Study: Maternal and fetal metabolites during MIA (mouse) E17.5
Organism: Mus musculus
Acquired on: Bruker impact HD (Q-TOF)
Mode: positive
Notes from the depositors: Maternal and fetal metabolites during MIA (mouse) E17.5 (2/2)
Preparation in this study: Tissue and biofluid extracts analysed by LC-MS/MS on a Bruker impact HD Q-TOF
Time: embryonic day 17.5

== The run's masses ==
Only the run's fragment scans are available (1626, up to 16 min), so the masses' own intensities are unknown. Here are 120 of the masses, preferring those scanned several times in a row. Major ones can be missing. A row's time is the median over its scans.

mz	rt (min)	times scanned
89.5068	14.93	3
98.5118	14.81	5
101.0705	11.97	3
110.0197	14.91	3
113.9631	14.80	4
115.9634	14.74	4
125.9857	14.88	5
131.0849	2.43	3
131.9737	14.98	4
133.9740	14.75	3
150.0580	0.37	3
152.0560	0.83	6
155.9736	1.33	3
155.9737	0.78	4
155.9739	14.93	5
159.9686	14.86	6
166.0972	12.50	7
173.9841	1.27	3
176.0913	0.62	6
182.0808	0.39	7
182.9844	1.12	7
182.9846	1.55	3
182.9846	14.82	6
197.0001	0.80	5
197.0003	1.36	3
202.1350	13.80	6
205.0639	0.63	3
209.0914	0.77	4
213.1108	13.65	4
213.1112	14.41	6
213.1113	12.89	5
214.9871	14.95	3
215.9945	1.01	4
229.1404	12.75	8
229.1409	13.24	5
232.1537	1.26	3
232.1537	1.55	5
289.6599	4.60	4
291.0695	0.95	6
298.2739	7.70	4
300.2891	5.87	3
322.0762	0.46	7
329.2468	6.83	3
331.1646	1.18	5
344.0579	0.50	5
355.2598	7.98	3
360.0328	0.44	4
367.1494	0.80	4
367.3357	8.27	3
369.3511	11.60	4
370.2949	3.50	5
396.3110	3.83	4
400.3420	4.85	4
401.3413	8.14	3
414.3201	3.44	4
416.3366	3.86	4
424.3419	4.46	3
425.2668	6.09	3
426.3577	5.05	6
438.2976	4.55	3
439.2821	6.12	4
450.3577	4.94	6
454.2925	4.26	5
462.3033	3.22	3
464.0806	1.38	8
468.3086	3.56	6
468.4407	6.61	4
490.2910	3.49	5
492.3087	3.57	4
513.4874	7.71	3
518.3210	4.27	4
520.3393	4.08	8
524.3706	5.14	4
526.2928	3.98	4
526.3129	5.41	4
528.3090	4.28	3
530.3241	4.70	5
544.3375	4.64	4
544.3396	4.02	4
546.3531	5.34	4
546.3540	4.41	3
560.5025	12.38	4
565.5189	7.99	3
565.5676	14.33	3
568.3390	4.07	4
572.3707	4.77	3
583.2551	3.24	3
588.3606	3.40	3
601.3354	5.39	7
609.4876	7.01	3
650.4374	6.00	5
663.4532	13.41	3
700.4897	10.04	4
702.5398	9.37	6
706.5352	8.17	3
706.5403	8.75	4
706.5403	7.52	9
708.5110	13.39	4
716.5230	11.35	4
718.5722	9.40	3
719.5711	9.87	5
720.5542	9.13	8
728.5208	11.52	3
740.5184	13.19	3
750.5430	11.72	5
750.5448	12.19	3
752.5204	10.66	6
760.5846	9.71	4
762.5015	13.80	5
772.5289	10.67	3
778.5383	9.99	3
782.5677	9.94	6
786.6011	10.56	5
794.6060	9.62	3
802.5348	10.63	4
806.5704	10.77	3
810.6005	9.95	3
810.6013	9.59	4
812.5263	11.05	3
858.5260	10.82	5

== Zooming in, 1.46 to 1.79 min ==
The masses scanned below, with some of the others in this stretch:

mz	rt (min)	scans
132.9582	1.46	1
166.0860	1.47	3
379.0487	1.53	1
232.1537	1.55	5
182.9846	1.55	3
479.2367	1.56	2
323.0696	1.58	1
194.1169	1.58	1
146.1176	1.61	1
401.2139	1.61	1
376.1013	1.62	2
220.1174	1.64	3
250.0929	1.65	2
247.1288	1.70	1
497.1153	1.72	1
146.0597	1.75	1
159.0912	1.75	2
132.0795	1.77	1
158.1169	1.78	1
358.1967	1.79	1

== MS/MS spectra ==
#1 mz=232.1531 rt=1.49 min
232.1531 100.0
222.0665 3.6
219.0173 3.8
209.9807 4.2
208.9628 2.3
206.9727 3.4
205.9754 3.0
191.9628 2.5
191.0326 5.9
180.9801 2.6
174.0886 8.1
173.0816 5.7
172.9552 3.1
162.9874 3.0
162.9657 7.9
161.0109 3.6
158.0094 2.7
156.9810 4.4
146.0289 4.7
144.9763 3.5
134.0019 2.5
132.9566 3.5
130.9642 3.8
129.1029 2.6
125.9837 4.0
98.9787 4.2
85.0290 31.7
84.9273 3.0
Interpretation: Ion formula C11H22NO4+; adduct and structure open. This scan alone may not settle the call.

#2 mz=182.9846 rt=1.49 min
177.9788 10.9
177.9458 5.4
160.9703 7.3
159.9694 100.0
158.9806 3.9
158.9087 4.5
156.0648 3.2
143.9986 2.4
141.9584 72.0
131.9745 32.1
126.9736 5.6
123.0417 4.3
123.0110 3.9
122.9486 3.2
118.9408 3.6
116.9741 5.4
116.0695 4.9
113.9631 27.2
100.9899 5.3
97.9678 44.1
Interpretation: Reads as inorganic or metal-containing ion.

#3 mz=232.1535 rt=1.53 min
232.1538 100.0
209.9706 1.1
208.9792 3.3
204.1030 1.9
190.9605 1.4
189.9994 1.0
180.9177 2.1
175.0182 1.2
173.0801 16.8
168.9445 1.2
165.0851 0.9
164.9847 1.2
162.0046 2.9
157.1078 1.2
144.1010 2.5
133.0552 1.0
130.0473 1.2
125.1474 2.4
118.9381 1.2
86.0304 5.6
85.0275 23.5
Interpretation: CAR 4:0, C11H21NO4, [M+H]+; acylcarnitine by its class-specific fragments.
Assigned peaks:
232.1538 C11H22NO4+ precursor
173.0801 C8H13O4+ (C3H9N lost)
144.1010 C7H14NO2+ (C4H8O2 lost)
85.0275 C4H5O2+

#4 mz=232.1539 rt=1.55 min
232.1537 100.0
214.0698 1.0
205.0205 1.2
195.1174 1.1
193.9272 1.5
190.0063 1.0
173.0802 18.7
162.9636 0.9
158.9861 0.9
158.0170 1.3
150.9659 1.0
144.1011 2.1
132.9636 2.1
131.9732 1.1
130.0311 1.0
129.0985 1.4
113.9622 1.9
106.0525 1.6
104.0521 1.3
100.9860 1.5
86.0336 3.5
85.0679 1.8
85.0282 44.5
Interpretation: Fragments are those of a acylcarnitine. Mass fits CAR 4:0, C11H21NO4, as [M+H]+.
Assigned peaks:
232.1537 C11H22NO4+ precursor
173.0802 C8H13O4+ (C3H9N lost)
144.1011 C7H14NO2+ (C4H8O2 lost)
85.0282 C4H5O2+

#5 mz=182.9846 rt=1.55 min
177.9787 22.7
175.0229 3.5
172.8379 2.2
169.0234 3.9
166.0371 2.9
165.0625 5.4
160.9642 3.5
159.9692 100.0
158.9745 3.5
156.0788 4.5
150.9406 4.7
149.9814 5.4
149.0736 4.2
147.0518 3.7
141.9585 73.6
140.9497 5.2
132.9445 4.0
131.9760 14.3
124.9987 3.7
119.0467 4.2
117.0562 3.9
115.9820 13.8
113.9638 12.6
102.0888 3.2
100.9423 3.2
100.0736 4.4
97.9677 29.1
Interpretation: Reads as inorganic or metal-containing ion.

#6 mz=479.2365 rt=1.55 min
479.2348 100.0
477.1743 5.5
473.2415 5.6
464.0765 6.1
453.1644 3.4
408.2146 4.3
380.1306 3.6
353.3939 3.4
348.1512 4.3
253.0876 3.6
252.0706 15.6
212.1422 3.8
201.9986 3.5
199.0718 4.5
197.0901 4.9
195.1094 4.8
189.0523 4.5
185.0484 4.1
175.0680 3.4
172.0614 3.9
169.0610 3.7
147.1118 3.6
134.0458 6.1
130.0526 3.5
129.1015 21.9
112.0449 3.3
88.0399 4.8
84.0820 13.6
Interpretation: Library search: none. No formula scored well. Small ions: 147.1118 C6H15N2O2+, 88.0399 C3H6NO2+.

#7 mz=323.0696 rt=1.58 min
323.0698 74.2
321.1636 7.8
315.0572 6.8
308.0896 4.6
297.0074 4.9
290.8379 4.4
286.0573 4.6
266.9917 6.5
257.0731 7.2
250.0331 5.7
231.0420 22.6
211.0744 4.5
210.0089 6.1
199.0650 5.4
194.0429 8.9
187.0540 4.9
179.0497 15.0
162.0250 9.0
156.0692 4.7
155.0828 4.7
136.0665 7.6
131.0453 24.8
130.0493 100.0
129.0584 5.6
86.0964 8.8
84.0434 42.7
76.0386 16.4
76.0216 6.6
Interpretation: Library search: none. Tentative formulas, best first: C14H15N2O5S+, score 0.59. If right, neutral C14H14N2O5S, [M+H]+. If C14H15N2O5S+: assigned product ions: 231.0420 C8H11N2O4S+, 187.0540 C7H11N2O2S+, 179.0497 C13H7O+, 131.0453 C4H7N2O3+, 130.0493 C5H8NO3+, 84.0434 C4H6NO+, 76.0386 C2H6NO2+, 76.0216 C2H6NS+.

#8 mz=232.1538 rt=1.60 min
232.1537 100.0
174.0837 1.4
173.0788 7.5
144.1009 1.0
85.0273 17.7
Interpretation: Ion formula C11H22NO4+; adduct and structure open. This scan alone may not settle the call.
Assigned peaks:
232.1537 C11H22NO4+ precursor
144.1009 C7H14NO2+ (C4H8O2 lost)
85.0273 C4H5O2+

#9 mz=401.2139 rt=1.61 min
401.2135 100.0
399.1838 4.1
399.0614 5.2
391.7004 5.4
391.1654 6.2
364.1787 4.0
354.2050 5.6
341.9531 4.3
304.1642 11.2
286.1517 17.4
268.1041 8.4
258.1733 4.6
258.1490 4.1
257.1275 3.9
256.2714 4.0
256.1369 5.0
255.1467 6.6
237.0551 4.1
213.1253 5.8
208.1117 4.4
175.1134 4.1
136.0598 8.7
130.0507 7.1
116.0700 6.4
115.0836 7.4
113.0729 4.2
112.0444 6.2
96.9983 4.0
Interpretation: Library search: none. No formula scored well. Small ions: 116.0700 C5H10NO2+.

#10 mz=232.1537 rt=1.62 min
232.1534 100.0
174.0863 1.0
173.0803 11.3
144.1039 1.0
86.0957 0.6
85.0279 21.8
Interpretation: Ion formula C11H22NO4+; adduct and structure open.
Assigned peaks:
232.1534 C11H22NO4+ precursor
173.0803 C8H13O4+ (C3H9N lost)
85.0279 C4H5O2+

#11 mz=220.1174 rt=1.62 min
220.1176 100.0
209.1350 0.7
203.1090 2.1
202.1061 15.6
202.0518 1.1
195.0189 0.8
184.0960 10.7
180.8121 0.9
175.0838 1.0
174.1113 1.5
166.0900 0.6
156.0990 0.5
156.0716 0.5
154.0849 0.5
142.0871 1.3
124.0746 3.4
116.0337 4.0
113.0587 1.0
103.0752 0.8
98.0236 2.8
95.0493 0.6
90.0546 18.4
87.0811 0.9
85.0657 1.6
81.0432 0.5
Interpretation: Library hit: pantothenic acid; C9H17NO5; [M+H]+; CC(C)(CO)C(O)C(=O)NCCC(=O)O.
Assigned peaks:
220.1176 C9H18NO5+ precursor
202.1061 C9H16NO4+ (H2O lost)
184.0960 C9H14NO3+ (2 H2O lost)
174.1113 C8H16NO3+ (CH2O2 lost)
124.0746 C7H10NO+
116.0337 C4H6NO3+ from *C(=O)NCCC(=O)O
113.0587 C6H9O2+
103.0752 C5H11O2+ from *C(O)C(C)(C)CO
98.0236 C4H4NO2+
95.0493 C6H7O+
90.0546 C3H8NO2+
87.0811 C5H11O+

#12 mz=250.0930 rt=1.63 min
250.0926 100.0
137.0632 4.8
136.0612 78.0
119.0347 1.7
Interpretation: Ion formula C10H12N5O3+; adduct and structure open.
Assigned peaks:
250.0926 C10H12N5O3+ precursor
136.0612 C5H6N5+

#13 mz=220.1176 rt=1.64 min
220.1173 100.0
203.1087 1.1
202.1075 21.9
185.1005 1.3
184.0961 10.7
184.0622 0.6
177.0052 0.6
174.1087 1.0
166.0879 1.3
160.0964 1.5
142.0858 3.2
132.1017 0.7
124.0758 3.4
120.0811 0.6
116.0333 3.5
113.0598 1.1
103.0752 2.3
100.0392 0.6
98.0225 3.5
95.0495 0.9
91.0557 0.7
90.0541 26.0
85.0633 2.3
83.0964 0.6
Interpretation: [M+H]+ of pantothenic acid (C9H17NO5); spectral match. N(CCC(=O)O)C(=O)C(O)C(C)(C)CO.
Assigned peaks:
220.1173 C9H18NO5+ precursor
202.1075 C9H16NO4+ (H2O lost)
184.0961 C9H14NO3+ (2 H2O lost)
160.0964 C7H14NO3+ from *CNC(=O)C(O)C(C)(C)CO
142.0858 C7H12NO2+ (C2H6O3 lost)
124.0758 C7H10NO+
116.0333 C4H6NO3+ from *C(=O)NCCC(=O)O
113.0598 C6H9O2+
103.0752 C5H11O2+ from *C(O)C(C)(C)CO
100.0392 C4H6NO2+
98.0225 C4H4NO2+
95.0495 C6H7O+
90.0541 C3H8NO2+

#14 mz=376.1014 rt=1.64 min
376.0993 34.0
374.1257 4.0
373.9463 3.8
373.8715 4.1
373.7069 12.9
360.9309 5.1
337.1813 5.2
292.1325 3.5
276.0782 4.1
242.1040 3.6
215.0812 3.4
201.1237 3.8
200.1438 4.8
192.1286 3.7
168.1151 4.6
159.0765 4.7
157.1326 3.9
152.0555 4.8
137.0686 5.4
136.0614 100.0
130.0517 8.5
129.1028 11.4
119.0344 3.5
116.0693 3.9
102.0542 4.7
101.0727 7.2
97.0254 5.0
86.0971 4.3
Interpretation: Tentative composition C12H19N5O7P+. This scan alone may not settle the call.
Candidates for C12H18N5O7P [M+H]+, with the chance of each:
CCOP(=O)(O)OCC1OC(n2cnc3c(N)ncnc32)C(O)C1O (21%)
COP(=O)(OC)OCC1OC(n2cnc3c(N)ncnc32)C(O)C1O (8%)
something else (71%)
Assigned peaks:
376.0993 C12H19N5O7P+ precursor
159.0765 C6H11N2O3+
136.0614 C5H6N5+
129.1028 C6H13N2O+
102.0542 C4H8NO2+
86.0971 C5H12N+

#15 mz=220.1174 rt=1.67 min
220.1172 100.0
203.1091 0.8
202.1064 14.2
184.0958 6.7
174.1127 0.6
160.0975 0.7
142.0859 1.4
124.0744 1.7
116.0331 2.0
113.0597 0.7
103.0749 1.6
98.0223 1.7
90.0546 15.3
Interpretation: Neutral formula C9H17NO5 ([M+H]+); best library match pantothenic acid, SMILES OCC(C)(C)C(O)C(=O)NCCC(=O)O.
Assigned peaks:
220.1172 C9H18NO5+ precursor
202.1064 C9H16NO4+ (H2O lost)
184.0958 C9H14NO3+ (2 H2O lost)
174.1127 C8H16NO3+ (CH2O2 lost)
124.0744 C7H10NO+
116.0331 C4H6NO3+ from *C(=O)NCCC(=O)O
103.0749 C5H11O2+ from *C(O)C(C)(C)CO
90.0546 C3H8NO2+

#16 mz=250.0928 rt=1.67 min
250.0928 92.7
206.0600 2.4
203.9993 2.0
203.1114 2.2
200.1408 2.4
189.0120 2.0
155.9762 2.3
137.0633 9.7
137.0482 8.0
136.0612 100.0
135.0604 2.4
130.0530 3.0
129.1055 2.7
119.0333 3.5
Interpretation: Ion formula C10H12N5O3+; adduct and structure open. This ion alone may not settle the call.
Assigned peaks:
250.0928 C10H12N5O3+ precursor
136.0612 C5H6N5+

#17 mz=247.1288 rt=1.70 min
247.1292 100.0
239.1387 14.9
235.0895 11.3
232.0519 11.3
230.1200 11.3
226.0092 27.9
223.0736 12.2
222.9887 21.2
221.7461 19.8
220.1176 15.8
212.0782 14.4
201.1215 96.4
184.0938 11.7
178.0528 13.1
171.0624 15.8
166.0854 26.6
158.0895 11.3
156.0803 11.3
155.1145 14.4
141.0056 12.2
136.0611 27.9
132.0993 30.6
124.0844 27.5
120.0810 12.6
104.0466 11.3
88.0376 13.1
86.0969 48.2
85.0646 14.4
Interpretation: Ion C10H19N2O5+, likely [M+H]+ of C10H18N2O5; structure open.

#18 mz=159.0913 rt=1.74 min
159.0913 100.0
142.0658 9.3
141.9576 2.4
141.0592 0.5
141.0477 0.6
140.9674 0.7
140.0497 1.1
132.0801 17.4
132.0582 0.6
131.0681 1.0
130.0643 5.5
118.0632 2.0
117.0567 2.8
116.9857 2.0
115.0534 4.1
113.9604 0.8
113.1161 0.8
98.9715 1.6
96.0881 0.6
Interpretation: Ion C10H11N2+, likely [M+H]+ of C10H10N2; structure open. This scan alone may not settle the call.
Candidates for C10H10N2 [M+H]+, with the chance of each:
1,2,3,4-tetrahydropyrrolo[2,3-b]indole, c1ccc2c3c([nH]c2c1)NCC3 (13%)
something else (87%)
Assigned peaks:
159.0913 C10H11N2+ precursor
132.0801 C9H10N+ (HCN lost)
130.0643 C9H8N+ (CH3N lost)
117.0567 C8H7N+•
115.0534 C9H7+ (CH4N2 lost)

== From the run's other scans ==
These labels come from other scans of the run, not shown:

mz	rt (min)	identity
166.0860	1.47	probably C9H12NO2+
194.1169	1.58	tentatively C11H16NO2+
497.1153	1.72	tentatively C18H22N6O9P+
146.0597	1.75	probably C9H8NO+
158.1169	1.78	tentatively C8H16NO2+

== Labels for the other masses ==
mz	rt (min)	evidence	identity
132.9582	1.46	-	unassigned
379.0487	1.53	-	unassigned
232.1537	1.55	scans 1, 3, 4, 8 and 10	CAR 4:0, C11H21NO4 [M+H]+
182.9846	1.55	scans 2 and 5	probably an inorganic or metal-containing ion
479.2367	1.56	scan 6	unassigned
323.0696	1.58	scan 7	unassigned
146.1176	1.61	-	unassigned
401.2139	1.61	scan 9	unassigned
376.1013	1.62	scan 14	tentatively C12H19N5O7P+
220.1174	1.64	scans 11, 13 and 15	putatively pantothenic acid, C9H17NO5 [M+H]+
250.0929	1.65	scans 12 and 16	C10H12N5O3+
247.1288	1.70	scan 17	probably C10H18N2O5 [M+H]+
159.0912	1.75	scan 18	probably C10H10N2 [M+H]+
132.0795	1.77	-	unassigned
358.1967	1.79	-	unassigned